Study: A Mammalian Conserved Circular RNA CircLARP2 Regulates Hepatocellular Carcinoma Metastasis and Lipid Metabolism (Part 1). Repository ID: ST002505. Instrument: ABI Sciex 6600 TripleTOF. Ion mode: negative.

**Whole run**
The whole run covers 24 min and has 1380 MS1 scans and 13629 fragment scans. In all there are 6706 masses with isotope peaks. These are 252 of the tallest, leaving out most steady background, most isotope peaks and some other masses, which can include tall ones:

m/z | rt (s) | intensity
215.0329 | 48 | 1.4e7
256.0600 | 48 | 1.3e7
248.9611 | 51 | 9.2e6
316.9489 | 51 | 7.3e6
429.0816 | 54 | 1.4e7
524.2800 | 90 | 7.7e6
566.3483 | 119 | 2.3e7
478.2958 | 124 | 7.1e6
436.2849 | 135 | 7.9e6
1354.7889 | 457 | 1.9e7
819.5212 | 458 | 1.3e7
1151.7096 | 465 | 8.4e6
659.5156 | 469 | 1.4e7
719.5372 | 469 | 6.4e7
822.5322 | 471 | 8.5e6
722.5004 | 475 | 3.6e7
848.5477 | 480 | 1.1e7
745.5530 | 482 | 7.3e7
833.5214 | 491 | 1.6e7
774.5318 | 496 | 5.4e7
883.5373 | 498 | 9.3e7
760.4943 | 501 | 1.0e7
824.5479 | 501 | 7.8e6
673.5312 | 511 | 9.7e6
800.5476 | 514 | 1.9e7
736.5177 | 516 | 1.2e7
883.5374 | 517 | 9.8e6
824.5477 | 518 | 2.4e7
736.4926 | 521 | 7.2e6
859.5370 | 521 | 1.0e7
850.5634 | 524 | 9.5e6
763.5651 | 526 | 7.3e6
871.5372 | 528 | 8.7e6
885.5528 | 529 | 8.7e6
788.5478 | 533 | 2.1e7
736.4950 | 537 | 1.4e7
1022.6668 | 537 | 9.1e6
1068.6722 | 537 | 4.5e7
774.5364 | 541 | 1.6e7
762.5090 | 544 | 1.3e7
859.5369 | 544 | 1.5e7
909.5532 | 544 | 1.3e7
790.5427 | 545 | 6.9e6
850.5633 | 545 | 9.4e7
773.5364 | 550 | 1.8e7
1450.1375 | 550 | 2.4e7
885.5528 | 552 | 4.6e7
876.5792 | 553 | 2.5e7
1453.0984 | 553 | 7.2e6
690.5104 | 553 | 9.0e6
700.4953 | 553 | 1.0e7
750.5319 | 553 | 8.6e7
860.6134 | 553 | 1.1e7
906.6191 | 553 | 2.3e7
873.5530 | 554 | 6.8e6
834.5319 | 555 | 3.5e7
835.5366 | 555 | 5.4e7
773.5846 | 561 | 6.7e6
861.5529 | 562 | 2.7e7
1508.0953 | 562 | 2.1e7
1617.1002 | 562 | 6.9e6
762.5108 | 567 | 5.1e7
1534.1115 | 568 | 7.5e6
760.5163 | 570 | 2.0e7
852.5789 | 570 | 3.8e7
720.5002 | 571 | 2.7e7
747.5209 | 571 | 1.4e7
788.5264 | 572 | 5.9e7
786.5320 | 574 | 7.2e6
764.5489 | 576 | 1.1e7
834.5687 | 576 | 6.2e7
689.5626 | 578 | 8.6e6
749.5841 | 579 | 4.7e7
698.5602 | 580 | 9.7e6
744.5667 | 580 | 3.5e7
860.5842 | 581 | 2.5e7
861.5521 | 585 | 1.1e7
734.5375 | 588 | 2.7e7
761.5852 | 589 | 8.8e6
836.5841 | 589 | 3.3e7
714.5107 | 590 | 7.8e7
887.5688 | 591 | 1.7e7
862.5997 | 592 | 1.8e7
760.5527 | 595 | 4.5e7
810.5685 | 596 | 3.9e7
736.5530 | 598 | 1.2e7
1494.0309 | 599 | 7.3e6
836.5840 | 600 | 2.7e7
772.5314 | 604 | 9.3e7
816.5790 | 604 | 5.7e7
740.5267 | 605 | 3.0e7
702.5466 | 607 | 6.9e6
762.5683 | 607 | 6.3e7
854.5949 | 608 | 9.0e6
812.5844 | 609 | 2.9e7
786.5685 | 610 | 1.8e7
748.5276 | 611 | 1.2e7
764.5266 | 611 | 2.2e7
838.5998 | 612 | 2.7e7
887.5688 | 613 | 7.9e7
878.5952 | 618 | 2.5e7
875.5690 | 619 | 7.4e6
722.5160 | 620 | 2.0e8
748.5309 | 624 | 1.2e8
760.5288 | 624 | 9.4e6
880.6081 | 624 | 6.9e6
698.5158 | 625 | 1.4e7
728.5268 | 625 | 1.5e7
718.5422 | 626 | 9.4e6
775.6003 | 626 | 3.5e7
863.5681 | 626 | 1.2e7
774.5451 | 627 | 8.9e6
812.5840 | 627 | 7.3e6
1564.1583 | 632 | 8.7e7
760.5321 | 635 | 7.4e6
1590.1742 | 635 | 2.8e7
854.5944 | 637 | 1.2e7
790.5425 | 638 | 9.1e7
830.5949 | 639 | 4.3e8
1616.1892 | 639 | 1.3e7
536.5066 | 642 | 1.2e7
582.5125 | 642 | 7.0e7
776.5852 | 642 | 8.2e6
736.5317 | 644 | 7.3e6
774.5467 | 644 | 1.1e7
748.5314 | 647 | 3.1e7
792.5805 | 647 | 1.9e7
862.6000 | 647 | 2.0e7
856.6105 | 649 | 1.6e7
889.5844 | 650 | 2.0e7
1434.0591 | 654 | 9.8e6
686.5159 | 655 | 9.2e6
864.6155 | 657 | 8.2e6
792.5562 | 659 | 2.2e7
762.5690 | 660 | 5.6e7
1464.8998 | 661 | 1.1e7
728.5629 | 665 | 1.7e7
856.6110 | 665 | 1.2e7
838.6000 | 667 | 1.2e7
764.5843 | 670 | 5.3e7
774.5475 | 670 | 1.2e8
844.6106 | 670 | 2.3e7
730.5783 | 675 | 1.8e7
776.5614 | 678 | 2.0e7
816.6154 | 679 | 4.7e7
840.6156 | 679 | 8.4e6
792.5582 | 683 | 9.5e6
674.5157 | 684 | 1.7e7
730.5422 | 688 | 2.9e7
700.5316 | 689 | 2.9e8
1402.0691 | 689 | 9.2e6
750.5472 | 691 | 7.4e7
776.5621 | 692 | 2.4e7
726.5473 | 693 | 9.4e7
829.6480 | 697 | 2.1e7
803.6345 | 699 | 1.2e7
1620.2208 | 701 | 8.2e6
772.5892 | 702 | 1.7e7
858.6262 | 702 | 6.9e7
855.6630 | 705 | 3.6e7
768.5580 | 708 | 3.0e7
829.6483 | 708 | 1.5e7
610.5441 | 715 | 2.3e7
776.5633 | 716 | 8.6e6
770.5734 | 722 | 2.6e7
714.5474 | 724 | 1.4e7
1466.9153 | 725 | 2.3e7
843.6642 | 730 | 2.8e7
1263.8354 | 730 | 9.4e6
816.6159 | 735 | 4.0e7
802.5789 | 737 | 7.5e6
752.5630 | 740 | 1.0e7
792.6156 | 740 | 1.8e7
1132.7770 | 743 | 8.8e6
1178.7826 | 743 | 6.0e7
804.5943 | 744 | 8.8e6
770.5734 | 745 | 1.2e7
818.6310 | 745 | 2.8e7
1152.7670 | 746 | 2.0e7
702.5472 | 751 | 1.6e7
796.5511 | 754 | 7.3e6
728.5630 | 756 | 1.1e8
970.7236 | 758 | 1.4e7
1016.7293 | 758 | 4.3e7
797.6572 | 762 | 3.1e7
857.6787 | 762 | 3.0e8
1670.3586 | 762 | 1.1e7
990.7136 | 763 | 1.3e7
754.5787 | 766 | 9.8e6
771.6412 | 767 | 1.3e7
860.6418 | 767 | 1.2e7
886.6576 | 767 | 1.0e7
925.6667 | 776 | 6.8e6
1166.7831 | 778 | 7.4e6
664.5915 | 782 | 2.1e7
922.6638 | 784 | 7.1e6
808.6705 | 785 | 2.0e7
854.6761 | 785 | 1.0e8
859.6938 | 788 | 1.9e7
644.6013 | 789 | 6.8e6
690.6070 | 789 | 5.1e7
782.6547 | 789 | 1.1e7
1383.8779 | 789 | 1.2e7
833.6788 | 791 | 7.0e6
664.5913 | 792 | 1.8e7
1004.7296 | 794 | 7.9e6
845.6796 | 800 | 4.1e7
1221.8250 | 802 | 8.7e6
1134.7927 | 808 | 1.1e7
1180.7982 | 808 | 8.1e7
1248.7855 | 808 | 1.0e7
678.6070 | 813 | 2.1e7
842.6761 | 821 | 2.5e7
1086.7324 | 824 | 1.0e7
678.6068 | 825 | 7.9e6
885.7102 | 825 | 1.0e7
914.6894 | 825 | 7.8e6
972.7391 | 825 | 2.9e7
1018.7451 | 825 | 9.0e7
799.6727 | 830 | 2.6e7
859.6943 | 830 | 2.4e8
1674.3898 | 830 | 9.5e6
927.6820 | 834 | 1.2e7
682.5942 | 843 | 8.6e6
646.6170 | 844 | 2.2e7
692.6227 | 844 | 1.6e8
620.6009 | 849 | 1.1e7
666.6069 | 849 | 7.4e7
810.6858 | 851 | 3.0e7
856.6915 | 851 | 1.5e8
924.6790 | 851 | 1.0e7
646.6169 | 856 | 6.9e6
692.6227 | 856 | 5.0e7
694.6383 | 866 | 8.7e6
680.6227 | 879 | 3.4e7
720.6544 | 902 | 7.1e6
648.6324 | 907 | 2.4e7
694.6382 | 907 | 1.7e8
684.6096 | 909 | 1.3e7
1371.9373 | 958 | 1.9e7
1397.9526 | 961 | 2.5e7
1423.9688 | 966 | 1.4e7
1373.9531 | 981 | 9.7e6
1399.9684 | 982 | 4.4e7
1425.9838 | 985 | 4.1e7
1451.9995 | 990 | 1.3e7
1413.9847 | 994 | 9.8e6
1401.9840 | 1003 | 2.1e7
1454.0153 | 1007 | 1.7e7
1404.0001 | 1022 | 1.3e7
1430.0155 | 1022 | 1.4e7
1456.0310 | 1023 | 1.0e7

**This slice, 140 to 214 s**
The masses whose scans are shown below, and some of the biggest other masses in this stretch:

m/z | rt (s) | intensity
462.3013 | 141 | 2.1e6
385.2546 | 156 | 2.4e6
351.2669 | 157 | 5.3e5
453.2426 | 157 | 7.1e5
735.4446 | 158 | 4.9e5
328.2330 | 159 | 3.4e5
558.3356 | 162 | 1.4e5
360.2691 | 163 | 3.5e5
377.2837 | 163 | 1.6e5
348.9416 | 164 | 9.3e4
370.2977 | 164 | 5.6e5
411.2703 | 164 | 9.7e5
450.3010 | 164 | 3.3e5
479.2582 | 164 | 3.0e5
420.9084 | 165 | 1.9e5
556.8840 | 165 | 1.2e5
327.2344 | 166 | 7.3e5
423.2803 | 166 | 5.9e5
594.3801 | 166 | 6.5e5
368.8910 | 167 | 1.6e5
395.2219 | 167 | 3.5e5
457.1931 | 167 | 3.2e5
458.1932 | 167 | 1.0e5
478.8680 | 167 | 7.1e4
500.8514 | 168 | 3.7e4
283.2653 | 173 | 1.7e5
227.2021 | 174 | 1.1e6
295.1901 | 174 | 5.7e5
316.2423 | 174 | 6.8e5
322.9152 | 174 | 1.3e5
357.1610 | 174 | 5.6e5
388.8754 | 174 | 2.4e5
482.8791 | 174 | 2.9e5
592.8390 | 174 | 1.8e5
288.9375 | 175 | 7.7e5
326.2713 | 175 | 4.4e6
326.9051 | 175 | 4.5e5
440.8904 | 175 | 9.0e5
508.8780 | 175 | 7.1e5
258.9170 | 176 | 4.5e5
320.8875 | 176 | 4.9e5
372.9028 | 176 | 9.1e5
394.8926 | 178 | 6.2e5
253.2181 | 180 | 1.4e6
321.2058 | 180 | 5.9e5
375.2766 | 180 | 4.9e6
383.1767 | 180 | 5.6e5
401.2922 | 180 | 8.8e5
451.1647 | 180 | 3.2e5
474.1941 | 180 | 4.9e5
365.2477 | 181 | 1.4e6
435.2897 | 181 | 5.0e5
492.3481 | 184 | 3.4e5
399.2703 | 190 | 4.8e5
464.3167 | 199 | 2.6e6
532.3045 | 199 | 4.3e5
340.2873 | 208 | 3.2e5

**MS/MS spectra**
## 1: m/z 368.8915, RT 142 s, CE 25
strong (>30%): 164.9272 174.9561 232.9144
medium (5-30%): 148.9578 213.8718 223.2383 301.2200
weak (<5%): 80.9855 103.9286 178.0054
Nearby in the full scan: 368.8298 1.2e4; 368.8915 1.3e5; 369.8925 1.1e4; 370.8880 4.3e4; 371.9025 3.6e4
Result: Likely inorganic or metal-containing ion. Confidence 0.80.

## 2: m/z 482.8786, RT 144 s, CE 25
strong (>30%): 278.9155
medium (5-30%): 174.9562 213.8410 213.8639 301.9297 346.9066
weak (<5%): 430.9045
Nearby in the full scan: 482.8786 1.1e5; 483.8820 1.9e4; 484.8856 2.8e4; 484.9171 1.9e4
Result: Likely inorganic or metal-containing ion. This scan alone may not settle the call. Confidence 0.78.

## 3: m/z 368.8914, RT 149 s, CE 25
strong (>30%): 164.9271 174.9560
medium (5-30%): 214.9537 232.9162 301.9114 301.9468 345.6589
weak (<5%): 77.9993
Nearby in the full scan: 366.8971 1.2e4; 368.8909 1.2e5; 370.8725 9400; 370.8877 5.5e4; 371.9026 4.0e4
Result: Likely inorganic or metal-containing ion. Confidence 0.80.

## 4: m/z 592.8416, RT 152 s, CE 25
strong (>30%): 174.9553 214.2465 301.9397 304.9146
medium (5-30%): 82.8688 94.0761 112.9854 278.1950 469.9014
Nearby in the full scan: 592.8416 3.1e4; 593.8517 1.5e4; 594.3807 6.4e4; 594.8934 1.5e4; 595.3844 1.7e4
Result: Likely inorganic or metal-containing ion. Confidence 0.65.

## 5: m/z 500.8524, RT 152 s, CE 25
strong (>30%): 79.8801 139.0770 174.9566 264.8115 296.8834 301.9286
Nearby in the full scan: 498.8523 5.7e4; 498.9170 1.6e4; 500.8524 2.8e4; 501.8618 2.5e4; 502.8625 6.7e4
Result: Likely inorganic or metal-containing ion. Confidence 0.65.

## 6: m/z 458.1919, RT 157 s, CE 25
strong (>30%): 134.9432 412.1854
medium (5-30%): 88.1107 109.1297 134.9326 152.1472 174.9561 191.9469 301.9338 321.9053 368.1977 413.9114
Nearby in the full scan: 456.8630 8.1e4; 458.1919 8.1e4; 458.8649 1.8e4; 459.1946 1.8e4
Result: Ion formula probably C24H26F2N3O4-. Much of the strong signal is not assigned to this ion.

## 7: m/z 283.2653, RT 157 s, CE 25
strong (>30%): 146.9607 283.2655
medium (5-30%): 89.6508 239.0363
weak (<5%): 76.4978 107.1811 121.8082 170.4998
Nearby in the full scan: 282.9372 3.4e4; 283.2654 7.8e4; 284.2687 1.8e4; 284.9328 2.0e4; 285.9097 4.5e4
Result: Ion formula probably C18H35O2-. This scan alone may not settle the call.

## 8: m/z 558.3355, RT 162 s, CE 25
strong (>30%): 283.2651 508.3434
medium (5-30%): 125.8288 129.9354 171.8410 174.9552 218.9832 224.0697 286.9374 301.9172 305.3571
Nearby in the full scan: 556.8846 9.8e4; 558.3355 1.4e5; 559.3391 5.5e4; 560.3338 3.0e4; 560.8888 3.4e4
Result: Probably LPC 18:0, C26H54NO7P, as [M+Cl]-. Confidence 0.83.
Annotated peaks:
  283.2651 C18H35O2-
  218.9832 C4H9ClO6P-

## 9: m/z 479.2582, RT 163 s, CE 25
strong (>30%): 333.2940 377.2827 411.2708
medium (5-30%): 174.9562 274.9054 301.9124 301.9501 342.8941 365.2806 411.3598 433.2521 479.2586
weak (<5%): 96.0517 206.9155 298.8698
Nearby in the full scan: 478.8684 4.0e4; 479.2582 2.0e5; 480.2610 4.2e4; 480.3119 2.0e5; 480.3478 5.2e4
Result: Ion formula probably C23H40N2NaO5S-. Another ion of the same compound would help confirm this. Confidence 0.78.
Annotated peaks:
  479.2586 C23H40N2NaO5S- precursor
  433.2521 C22H38N2NaO3S-
  411.2708 C22H39N2O3S-
  377.2827 C22H37N2O3-
  365.2806 C19H38N2NaO3-

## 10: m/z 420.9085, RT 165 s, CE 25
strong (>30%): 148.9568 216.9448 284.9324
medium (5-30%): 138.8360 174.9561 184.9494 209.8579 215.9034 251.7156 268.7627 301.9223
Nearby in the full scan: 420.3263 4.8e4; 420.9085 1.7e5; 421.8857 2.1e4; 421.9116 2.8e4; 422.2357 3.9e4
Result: Likely inorganic or metal-containing ion. Confidence 0.80.

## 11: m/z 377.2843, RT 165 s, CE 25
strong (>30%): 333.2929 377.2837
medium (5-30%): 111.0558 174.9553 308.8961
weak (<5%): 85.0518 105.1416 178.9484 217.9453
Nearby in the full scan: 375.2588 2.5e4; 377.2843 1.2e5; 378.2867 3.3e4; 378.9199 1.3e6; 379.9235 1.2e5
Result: Comes out with scan 9, whose fragments include this mass, so it may be a piece formed before the scan. Without that clue: Ranked ion formulas (unconfirmed): C20H42O4P-, score 0.65. Top candidate: [M-H]- of C20H43O4P. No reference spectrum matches.

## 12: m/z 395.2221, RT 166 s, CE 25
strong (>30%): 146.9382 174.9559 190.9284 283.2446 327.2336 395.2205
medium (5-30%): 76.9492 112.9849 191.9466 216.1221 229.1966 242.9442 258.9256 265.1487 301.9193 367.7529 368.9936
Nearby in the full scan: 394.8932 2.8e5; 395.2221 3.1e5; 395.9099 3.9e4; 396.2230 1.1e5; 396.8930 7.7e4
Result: Composition C23H32NaO4-; not identified further. Another ion of the same compound would help confirm this. Much of the strong signal is not assigned to this ion.

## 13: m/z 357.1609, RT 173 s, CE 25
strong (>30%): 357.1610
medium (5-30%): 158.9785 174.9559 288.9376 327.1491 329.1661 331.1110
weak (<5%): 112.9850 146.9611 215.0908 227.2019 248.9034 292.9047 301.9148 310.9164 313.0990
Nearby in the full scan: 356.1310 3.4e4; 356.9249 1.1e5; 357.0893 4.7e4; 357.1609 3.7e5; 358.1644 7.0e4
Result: Neutral losses: CO to 329.1661, CH2O to 327.1491. No formula scored well. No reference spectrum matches.

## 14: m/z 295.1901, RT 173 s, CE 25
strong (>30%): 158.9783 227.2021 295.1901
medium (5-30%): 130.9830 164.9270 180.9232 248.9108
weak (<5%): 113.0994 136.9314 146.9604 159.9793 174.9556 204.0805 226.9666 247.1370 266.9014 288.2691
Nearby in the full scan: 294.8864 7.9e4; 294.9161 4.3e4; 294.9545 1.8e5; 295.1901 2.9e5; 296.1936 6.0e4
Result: Ion formula probably C17H27O4-. The spectrum may be mixed.

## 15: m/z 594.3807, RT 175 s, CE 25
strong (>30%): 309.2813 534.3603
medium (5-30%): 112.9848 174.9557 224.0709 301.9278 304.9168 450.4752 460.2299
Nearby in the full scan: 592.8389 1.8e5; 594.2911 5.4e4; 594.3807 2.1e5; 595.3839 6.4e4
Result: LPC 20:1, C28H56NO7P, [M+HCOO]-; lysophosphatidylcholine by its class-specific fragments. The chain is known only by its carbons and double bonds.
Annotated peaks:
  309.2813 C20H37O2-
  224.0709 C7H15NO5P-

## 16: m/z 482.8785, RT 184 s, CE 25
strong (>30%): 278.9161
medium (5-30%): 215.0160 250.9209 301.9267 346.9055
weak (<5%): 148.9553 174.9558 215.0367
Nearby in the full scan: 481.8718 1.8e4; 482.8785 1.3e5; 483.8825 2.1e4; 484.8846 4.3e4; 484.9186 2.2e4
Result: Likely inorganic or metal-containing ion. Confidence 0.80.

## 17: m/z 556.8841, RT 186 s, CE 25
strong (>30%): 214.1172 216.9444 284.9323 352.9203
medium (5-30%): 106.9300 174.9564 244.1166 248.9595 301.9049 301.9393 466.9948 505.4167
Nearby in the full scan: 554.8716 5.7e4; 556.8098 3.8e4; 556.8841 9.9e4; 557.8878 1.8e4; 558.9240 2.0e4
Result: Likely inorganic or metal-containing ion. Confidence 0.80.

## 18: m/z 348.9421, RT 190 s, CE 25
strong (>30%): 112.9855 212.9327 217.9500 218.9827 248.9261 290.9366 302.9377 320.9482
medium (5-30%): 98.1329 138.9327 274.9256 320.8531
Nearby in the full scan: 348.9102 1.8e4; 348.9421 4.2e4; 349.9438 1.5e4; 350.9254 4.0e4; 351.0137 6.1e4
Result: Likely inorganic or metal-containing ion. Confidence 0.80.

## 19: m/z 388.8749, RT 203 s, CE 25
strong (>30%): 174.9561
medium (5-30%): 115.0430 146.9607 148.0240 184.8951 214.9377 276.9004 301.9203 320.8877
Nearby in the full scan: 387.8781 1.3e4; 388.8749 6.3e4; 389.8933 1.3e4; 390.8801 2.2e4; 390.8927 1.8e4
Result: Likely inorganic or metal-containing ion. Confidence 0.80.

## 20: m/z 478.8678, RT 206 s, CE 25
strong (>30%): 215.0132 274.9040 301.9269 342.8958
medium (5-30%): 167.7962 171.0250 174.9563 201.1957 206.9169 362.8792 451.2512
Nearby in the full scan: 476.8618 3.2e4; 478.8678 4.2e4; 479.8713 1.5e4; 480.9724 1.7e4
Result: Likely inorganic or metal-containing ion. Confidence 0.65.

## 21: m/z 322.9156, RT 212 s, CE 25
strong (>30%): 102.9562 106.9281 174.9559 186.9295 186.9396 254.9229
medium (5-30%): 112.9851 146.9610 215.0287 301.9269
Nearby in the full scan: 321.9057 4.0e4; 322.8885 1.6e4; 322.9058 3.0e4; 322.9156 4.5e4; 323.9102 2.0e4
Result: Likely inorganic or metal-containing ion. Confidence 0.80. The spectrum may be mixed.

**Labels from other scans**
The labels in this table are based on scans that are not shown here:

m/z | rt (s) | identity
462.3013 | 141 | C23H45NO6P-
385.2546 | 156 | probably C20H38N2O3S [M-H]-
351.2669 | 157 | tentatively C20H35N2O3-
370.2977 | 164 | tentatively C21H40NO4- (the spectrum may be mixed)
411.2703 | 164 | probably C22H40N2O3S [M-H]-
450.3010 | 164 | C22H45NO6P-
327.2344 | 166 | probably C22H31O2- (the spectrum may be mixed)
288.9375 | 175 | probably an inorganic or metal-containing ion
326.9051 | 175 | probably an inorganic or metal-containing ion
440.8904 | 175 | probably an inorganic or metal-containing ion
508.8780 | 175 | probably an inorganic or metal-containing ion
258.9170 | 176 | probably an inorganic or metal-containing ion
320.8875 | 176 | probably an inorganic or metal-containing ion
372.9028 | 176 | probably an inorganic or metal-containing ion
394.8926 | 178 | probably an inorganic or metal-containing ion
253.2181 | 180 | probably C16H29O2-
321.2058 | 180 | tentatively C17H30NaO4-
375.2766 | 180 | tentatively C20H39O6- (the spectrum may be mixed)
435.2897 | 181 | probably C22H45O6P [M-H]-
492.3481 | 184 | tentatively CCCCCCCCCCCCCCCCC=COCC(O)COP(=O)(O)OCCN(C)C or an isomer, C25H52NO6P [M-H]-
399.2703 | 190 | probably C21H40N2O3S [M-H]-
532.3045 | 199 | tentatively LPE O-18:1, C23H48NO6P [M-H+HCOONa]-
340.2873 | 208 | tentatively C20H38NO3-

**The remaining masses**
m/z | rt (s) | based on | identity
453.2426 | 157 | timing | probably [M-H+HCOONa]- of the molecule that gives 385.2546 (C20H38N2O3S)
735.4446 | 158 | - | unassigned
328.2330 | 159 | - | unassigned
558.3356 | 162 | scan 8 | likely LPC 18:0, C26H54NO7P [M+Cl]-
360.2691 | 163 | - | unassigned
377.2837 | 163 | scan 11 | unassigned
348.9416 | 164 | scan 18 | probably an inorganic or metal-containing ion
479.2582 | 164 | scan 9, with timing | probably [M-H+HCOONa]- of the molecule that gives 411.2703 (C22H40N2O3S)
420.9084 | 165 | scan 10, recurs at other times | probably an inorganic or metal-containing ion (perhaps background, or a peak's tail)
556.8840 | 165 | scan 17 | probably an inorganic or metal-containing ion
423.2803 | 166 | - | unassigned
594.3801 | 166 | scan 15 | LPC 20:1, C28H56NO7P [M+HCOO]-
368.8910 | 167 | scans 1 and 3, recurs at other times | probably an inorganic or metal-containing ion (perhaps background, or a peak's tail)
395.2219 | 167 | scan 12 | probably C23H32NaO4- (the spectrum may be mixed)
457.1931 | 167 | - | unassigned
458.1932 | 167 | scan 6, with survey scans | probably an isotope peak of 457.1931, and not the ion that its scan alone suggests
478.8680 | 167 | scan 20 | probably an inorganic or metal-containing ion
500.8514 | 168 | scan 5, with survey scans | probably an isotope peak of 498.8508
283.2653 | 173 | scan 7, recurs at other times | tentatively C18H35O2- (perhaps background, or a peak's tail)
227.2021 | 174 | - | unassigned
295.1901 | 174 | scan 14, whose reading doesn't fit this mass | unassigned
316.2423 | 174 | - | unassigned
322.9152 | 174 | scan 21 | probably an inorganic or metal-containing ion
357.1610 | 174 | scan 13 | unassigned
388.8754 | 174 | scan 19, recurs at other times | probably an inorganic or metal-containing ion (perhaps background, or a peak's tail)
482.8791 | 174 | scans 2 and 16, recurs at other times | probably an inorganic or metal-containing ion (perhaps background, or a peak's tail)
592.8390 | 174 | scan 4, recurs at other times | probably an inorganic or metal-containing ion (perhaps background, or a peak's tail)
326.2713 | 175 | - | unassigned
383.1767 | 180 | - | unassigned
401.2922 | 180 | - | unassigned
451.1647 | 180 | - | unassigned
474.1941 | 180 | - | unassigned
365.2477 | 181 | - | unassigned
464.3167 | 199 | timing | probably [M-H]- of the molecule that gives 532.3045 (tentatively LPE O-18:1)

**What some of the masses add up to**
- At 156 s, 2 masses probably come from one molecule, C20H38N2O3S: 385.2546 [M-H]- and 453.2426 [M-H+HCOONa]-.
- At 164 s, 2 masses probably come from one molecule, C22H40N2O3S: 411.2703 [M-H]- and 479.2582 [M-H+HCOONa]-.
- At 199 s, 2 masses probably come from one molecule, tentatively LPE O-18:1 (C23H48NO6P): 532.3045 [M-H+HCOONa]- and 464.3167 [M-H]-.